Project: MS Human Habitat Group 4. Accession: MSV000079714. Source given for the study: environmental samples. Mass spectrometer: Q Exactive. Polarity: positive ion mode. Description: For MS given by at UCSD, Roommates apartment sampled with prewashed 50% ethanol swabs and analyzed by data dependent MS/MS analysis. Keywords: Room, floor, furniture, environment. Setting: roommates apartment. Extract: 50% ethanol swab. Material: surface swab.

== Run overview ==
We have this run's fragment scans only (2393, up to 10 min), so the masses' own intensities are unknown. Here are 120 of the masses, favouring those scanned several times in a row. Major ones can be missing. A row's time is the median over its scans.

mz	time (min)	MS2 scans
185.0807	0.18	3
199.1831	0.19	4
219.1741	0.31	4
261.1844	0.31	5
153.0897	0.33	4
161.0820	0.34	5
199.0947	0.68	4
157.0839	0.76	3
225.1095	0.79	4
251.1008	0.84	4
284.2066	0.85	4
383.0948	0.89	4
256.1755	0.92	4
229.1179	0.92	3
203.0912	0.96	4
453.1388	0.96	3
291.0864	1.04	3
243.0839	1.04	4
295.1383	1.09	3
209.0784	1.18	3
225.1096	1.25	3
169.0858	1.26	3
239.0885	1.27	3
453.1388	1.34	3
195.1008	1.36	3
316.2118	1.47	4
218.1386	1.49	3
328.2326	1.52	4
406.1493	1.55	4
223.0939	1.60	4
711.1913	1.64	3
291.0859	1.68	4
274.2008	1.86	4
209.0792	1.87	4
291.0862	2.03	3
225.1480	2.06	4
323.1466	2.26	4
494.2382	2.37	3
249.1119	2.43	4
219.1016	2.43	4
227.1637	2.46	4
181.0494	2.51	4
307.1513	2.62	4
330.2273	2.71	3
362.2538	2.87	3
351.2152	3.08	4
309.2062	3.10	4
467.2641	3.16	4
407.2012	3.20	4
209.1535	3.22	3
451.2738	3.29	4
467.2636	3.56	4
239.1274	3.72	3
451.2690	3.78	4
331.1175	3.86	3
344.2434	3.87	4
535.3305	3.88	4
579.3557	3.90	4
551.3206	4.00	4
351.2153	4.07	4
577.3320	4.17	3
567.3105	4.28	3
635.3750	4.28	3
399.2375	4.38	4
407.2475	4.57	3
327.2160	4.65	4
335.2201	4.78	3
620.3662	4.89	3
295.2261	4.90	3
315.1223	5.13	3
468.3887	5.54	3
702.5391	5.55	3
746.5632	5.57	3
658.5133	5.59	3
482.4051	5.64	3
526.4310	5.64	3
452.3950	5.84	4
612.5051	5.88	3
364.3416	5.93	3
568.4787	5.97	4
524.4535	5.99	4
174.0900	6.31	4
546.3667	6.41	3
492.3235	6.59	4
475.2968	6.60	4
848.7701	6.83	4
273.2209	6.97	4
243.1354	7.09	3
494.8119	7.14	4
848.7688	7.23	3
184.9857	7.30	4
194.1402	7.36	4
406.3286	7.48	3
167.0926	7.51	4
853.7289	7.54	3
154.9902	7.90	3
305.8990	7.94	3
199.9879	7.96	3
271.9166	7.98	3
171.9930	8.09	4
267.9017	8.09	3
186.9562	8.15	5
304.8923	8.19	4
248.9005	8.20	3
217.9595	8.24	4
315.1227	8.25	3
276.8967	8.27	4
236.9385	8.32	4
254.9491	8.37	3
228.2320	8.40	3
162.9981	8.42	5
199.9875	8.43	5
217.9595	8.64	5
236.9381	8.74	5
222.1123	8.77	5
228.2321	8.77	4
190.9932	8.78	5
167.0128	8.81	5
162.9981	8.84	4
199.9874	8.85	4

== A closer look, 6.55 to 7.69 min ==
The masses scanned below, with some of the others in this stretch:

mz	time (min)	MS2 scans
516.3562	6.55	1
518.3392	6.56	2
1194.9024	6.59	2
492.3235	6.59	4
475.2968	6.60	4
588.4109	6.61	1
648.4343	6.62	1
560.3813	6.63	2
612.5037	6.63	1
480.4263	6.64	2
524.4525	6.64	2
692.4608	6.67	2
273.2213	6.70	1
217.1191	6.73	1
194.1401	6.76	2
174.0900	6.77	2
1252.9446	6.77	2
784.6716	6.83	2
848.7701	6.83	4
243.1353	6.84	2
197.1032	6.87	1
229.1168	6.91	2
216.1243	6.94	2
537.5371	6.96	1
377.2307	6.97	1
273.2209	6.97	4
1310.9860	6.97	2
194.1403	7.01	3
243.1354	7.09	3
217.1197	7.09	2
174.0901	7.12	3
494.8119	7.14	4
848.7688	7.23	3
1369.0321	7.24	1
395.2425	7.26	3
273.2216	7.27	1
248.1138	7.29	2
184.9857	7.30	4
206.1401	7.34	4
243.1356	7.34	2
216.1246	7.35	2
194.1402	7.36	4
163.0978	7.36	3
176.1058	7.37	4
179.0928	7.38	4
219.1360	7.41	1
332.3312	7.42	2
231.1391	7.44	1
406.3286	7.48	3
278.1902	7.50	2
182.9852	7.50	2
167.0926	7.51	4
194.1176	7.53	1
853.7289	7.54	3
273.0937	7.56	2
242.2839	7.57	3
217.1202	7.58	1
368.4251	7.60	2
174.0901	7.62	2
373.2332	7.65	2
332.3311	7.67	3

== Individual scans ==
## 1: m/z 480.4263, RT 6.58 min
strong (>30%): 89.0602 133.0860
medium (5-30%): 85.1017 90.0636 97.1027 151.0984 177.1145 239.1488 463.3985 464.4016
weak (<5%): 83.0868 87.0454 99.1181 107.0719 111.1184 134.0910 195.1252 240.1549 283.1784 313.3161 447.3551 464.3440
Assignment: Ion C26H58NO6+, likely [M+NH4]+ of C26H54O6; structure open. Class: Organooxygen compounds.
Peak formulas, by exact mass:
85.1017 C6H13+
239.1488 C10H23O6+
463.3985 C26H55O6+ loss of NH3

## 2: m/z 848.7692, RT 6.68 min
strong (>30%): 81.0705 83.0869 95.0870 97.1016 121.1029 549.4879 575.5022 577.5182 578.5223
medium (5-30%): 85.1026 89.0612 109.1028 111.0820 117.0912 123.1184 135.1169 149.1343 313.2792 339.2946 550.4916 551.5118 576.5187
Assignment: [M+NH4]+ of TG 50:2, C53H98O6 (rule-based lipid annotation). Sum composition; the individual chains are not resolved.
Peak formulas, by exact mass:
81.0705 C6H9+
97.1016 C7H13+
117.0912 C6H13O2+
135.1169 C10H15+
549.4879 C35H65O4+
575.5022 C37H67O4+
576.5187 C33H70NO6+
577.5182 C37H69O4+

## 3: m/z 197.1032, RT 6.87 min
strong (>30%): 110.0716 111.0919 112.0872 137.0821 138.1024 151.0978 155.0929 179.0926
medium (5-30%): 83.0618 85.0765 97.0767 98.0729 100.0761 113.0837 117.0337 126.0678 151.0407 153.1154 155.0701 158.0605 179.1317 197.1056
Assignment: Ion C8H13N4O2+, likely [M+H]+ of C8H12N4O2; structure open.
Candidates for C8H12N4O2 [M+H]+, with the chance of each:
2-acetamido-3-(1H-imidazol-5-yl)propanamide, CC(=O)NC(Cc1cnc[nH]1)C(N)=O, p=9%
N-acetyl-2-amino-3-(1H-imidazol-5-yl)propanamide, CC(=O)NC(=O)C(N)Cc1cnc[nH]1, p=6%
CC(=N)NC(Cc1cnc[nH]1)C(=O)O (in silico), p=3%
none of these, p=82%
Peak formulas, by exact mass:
85.0765 C4H9N2+ loss of C4H4N2O2
97.0767 C5H9N2+ loss of C3H4N2O2
100.0761 C5H10NO+ loss of C3H3N3O
110.0716 C5H8N3+ loss of C3H5NO2
111.0919 C6H11N2+ loss of C2H2N2O2
112.0872 C5H10N3+ loss of C3H3NO2
137.0821 C6H9N4+ loss of C2H4O2
138.1024 C7H12N3+ loss of CHNO2
151.0978 C7H11N4+ loss of CH2O2
155.0929 C6H11N4O+ loss of C2H2O
179.0926 C8H11N4O+ loss of H2O
197.1056 C8H13N4O2+ (precursor)

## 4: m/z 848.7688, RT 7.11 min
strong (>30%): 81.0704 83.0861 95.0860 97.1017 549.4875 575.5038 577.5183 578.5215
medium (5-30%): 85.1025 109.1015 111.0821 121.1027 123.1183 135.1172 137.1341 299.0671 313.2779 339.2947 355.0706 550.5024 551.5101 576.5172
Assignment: Composition C53H102NO6+; not identified further. Class: Glycerolipids.
Peak formulas, by exact mass:
81.0704 C6H9+
83.0861 C6H11+
95.0860 C7H11+
97.1017 C7H13+
109.1015 C8H13+
135.1172 C10H15+
313.2779 C22H35N+•
549.4875 C35H65O4+
575.5038 C37H67O4+
577.5183 C37H69O4+

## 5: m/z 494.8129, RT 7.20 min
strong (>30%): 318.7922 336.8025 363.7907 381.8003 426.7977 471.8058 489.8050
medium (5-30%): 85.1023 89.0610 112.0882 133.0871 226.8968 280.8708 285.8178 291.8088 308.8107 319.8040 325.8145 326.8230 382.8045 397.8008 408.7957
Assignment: Likely inorganic or metal-containing ion.

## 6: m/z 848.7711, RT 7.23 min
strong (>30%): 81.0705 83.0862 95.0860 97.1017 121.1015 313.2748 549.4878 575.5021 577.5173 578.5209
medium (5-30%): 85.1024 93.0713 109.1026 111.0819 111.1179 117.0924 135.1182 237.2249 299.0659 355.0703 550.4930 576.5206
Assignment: Lipid: TG 50:2 (C53H98O6, [M+NH4]+).
Peak formulas, by exact mass:
81.0705 C6H9+
83.0862 C6H11+
95.0860 C7H11+
97.1017 C7H13+
111.1179 C8H15+
121.1015 C9H13+
313.2748 C19H37O3+
549.4878 C35H65O4+
575.5021 C37H67O4+
576.5206 C33H70NO6+
577.5173 C37H69O4+

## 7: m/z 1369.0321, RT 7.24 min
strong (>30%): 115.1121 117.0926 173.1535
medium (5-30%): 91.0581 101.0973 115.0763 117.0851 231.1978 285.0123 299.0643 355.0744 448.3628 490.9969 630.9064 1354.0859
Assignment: By mass alone: 115.1121 C7H15O+, 115.0763 C6H11O2+.

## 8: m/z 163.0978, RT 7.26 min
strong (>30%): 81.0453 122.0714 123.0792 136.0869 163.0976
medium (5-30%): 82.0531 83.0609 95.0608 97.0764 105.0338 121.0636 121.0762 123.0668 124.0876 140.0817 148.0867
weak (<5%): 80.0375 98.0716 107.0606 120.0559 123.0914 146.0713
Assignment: Composition C8H11N4+; not identified further.
Peak formulas, by exact mass:
81.0453 C4H5N2+ loss of C4H6N2
83.0609 C4H7N2+ loss of C4H4N2
95.0608 C5H7N2+ loss of C3H4N2
97.0764 C5H9N2+ loss of C3H2N2
98.0716 C4H8N3+ loss of C4H3N
107.0606 C6H7N2+ loss of C2H4N2
120.0559 C6H6N3+ loss of C2H5N
121.0762 C7H9N2+ loss of CH2N2
122.0714 C6H8N3+ loss of C2H3N
124.0876 C6H10N3+ loss of C2HN
136.0869 C7H10N3+ loss of HCN
146.0713 C8H8N3+ loss of NH3
163.0976 C8H11N4+ (precursor)

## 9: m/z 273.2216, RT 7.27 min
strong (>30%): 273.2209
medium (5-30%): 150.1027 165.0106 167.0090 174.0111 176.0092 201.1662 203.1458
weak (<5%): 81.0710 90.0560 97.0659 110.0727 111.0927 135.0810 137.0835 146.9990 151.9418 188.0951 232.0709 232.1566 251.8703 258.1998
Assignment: Unknown.

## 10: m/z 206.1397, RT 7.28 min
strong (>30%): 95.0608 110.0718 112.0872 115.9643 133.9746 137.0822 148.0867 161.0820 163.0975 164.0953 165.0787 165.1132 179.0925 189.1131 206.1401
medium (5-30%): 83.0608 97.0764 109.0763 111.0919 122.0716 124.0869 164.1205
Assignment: Tentative composition C10H16N5+.
Peak formulas, by exact mass:
83.0608 C4H7N2+ loss of C6H9N3
95.0608 C5H7N2+ loss of C5H9N3
97.0764 C5H9N2+ loss of C5H7N3
109.0763 C6H9N2+ loss of C4H7N3
110.0718 C5H8N3+ loss of C5H8N2
111.0919 C6H11N2+ loss of C4H5N3
112.0872 C5H10N3+ loss of C5H6N2
122.0716 C6H8N3+ loss of C4H8N2
124.0869 C6H10N3+ loss of C4H6N2
137.0822 C6H9N4+ loss of C4H7N
148.0867 C8H10N3+ loss of C2H6N2
161.0820 C8H9N4+ loss of C2H7N
163.0975 C8H11N4+ loss of C2H5N
165.1132 C8H13N4+ loss of C2H3N
189.1131 C10H13N4+ loss of NH3
206.1401 C10H16N5+ (precursor)

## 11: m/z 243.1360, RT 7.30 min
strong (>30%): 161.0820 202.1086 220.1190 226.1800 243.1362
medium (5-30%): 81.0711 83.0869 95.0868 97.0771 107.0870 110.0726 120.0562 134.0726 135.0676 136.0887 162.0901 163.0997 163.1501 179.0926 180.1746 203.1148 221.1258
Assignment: Composition C12H15N6+; not identified further. Another ion of the same compound would help confirm this.
Peak formulas, by exact mass:
97.0771 C5H9N2+ loss of C7H6N4
120.0562 C6H6N3+ loss of C6H9N3
161.0820 C8H9N4+ loss of C4H6N2
202.1086 C10H12N5+ loss of C2H3N
243.1362 C12H15N6+ (precursor)

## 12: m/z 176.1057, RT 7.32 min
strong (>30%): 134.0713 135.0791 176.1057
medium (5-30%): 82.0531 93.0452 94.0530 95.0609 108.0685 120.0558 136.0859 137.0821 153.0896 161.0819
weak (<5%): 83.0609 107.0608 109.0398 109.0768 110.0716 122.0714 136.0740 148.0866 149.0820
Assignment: By mass alone: 134.0713 C7H8N3+, 120.0558 C6H6N3+.

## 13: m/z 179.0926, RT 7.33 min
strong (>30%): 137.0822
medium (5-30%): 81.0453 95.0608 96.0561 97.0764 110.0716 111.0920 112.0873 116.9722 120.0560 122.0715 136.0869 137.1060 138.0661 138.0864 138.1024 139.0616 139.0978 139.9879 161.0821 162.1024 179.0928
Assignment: Ion C8H11N4O+, likely [M+H]+ of C8H10N4O; structure open.
Peak formulas, by exact mass:
81.0453 C4H5N2+ loss of C4H6N2O
95.0608 C5H7N2+ loss of C3H4N2O
96.0561 C4H6N3+ loss of C4H5NO
97.0764 C5H9N2+ loss of C3H2N2O
110.0716 C5H8N3+ loss of C3H3NO
111.0920 C6H11N2+ loss of C2N2O
112.0873 C5H10N3+ loss of C3HNO
120.0560 C6H6N3+ loss of C2H5NO
122.0715 C6H8N3+ loss of C2H3NO
136.0869 C7H10N3+ loss of HNCO
137.0822 C6H9N4+ loss of C2H2O
138.0661 C6H8N3O+ loss of C2H3N
139.0616 C5H7N4O+ loss of C3H4
161.0821 C8H9N4+ loss of H2O
179.0928 C8H11N4O+ (precursor)

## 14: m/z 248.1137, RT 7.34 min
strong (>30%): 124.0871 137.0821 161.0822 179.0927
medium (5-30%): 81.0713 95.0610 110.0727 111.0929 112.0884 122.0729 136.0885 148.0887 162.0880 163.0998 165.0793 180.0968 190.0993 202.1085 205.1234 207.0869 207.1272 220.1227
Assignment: Tentative composition C11H14N5O2+.
Peak formulas, by exact mass:
95.0610 C5H7N2+ loss of C6H7N3O2
124.0871 C6H10N3+ loss of C5H4N2O2
137.0821 C6H9N4+ loss of C5H5NO2
161.0822 C8H9N4+ loss of C3H5NO2
165.0793 C9H11NO2+•
179.0927 C8H11N4O+ loss of C3H3NO
202.1085 C10H12N5+ loss of CH2O2
207.0869 C9H11N4O2+ loss of C2H3N

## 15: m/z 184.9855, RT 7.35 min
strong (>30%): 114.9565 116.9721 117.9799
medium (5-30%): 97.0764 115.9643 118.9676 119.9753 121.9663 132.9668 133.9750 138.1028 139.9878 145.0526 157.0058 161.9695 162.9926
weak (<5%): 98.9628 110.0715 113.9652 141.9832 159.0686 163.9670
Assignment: Likely inorganic or metal-containing ion.

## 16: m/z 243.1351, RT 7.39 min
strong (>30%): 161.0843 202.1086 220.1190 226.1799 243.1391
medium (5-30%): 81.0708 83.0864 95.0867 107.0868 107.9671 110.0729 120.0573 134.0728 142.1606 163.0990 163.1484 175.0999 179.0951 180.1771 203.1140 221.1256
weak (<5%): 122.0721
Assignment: Composition C12H15N6+; not identified further. Another ion of the same compound would help confirm this. Much of the strong signal is not assigned to this ion.

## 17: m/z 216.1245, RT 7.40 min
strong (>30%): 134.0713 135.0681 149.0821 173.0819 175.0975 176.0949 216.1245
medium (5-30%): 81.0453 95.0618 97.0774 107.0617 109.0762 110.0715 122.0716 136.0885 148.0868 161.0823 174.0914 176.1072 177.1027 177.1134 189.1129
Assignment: Tentative composition C11H14N5+. The call may need more than this one scan.
Peak formulas, by exact mass:
81.0453 C4H5N2+ loss of C7H9N3
109.0762 C6H9N2+ loss of C5H5N3
110.0715 C5H8N3+ loss of C6H6N2
122.0716 C6H8N3+ loss of C5H6N2
134.0713 C7H8N3+ loss of C4H6N2
148.0868 C8H10N3+ loss of C3H4N2
149.0821 C7H9N4+ loss of C4H5N
161.0823 C8H9N4+ loss of C3H5N
173.0819 C9H9N4+ loss of C2H5N
175.0975 C9H11N4+ loss of C2H3N
189.1129 C10H13N4+ loss of HCN
216.1245 C11H14N5+ (precursor)

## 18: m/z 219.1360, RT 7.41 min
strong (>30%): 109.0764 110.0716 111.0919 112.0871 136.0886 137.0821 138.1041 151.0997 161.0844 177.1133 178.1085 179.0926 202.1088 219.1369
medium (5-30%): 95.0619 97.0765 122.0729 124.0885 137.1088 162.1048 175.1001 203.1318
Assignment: Composition C10H15N6+; not identified further.

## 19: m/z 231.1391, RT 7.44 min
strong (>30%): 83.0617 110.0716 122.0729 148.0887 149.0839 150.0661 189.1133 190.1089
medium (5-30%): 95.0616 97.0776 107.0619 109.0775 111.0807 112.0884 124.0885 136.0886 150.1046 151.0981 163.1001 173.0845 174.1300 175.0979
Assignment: By mass alone: 111.0807 C7H11O+.

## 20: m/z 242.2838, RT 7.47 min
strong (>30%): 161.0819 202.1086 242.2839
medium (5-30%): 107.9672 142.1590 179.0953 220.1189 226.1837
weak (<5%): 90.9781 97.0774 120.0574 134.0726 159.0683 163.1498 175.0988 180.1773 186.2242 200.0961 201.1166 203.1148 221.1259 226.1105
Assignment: Tentative composition C16H36N+. Much of the strong signal is not assigned to this ion.

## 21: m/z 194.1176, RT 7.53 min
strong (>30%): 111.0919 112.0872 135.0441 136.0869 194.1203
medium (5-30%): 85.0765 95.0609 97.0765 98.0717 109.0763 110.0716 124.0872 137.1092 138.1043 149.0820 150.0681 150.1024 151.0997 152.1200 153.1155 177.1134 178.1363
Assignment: Losses from the precursor: C3H9N to 135.0441. By mass alone: 150.1024 C8H12N3+, 136.0869 C7H10N3+, 85.0765 C4H9N2+.

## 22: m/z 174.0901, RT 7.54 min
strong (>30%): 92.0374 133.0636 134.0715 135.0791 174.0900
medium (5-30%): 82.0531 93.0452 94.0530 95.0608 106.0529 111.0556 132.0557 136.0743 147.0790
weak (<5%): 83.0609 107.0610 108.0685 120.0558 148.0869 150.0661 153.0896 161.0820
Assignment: Losses from the precursor: HCN to 147.0790. By mass alone: 134.0715 C7H8N3+, 132.0557 C7H6N3+, 107.0610 C6H7N2+.

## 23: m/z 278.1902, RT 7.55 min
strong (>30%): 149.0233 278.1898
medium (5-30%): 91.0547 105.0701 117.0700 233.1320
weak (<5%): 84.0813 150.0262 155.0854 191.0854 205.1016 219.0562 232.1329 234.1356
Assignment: Composition C20H24N+; not identified further. Much of the strong signal is not assigned to this ion.

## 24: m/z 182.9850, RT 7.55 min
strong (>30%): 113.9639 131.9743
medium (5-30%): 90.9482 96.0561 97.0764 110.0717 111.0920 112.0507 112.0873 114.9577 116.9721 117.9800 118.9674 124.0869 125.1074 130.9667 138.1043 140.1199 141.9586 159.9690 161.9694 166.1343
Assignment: Likely inorganic or metal-containing ion.

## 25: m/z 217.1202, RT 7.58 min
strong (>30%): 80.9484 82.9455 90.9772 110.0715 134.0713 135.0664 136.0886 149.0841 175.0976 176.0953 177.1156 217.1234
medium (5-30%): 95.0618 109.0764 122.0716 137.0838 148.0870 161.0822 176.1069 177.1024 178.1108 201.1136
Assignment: By mass alone: 148.0870 C8H10N3+, 134.0713 C7H8N3+, 109.0764 C6H9N2+.

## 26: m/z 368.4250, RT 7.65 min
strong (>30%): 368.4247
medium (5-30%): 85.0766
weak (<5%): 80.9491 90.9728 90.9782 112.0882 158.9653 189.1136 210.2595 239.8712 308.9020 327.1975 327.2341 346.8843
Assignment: Tentative composition C25H54N+. A better scan would help confirm this.

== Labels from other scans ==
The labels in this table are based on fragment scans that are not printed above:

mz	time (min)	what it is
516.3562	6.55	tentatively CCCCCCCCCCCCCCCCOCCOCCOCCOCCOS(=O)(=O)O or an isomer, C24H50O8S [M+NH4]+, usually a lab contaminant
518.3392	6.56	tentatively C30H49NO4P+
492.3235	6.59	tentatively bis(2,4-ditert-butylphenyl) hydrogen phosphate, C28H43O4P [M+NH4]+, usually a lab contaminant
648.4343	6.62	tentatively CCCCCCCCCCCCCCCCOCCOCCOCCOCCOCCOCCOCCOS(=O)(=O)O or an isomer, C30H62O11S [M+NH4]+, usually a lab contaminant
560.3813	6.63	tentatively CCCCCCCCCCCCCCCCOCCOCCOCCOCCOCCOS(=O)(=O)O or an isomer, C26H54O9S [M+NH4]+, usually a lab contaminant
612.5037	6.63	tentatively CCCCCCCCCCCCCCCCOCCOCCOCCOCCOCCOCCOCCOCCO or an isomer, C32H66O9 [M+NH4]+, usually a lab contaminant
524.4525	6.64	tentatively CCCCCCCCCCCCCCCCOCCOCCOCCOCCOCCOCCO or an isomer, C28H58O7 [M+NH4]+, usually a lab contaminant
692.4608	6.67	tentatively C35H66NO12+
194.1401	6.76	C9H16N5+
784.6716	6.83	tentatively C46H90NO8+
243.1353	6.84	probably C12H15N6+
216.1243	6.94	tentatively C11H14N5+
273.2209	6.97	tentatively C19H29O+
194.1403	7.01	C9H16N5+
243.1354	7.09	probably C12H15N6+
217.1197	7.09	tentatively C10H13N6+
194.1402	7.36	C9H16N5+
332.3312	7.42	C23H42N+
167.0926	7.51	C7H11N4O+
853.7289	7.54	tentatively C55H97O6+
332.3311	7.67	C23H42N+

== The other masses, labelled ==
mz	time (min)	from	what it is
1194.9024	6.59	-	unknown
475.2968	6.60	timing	probably [M+H]+ of the molecule that gives 492.3235 (C28H43O4P), usually a lab contaminant
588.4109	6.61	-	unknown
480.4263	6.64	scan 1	probably C26H54O6 [M+NH4]+, in a PEG-type series, so probably a contaminant
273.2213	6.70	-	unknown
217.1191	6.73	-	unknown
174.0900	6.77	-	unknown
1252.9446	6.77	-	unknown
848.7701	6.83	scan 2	TG 50:2, C53H98O6 [M+NH4]+
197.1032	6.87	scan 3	probably C8H12N4O2 [M+H]+
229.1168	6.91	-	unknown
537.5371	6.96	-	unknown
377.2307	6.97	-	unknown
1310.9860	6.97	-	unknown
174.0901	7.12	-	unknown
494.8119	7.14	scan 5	probably an inorganic or metal-containing ion
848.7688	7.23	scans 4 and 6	TG 50:2, C53H98O6 [M+NH4]+
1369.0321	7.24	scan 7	unknown
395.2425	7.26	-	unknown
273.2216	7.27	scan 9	unknown
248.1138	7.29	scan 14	tentatively C11H14N5O2+
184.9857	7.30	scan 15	probably an inorganic or metal-containing ion
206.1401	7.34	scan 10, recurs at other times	tentatively C10H16N5+ (perhaps background, or a peak's tail)
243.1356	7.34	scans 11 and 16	probably C12H15N6+
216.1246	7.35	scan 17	tentatively C11H14N5+
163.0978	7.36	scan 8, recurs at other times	C8H11N4+ (perhaps background, or a peak's tail)
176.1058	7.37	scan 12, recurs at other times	unknown (perhaps background, or a peak's tail)
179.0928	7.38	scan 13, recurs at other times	probably C8H10N4O [M+H]+ (perhaps background, or a peak's tail)
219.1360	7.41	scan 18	probably C10H15N6+
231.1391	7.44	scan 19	unknown
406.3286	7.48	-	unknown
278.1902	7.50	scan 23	probably C20H24N+ (the spectrum may be mixed)
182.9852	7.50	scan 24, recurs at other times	probably an inorganic or metal-containing ion (perhaps background, or a peak's tail)
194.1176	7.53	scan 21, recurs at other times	unknown (perhaps background, or a peak's tail)
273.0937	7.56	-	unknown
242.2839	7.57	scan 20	tentatively C16H36N+ (the spectrum may be mixed)
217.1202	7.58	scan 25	unknown
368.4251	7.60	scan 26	tentatively C25H54N+
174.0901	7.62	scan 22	unknown
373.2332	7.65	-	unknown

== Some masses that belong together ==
- At 6.59 min, 2 masses probably come from one molecule, tentatively bis(2,4-ditert-butylphenyl) hydrogen phosphate (C28H43O4P), usually a lab contaminant: 492.3235 [M+NH4]+ and 475.2968 [M+H]+.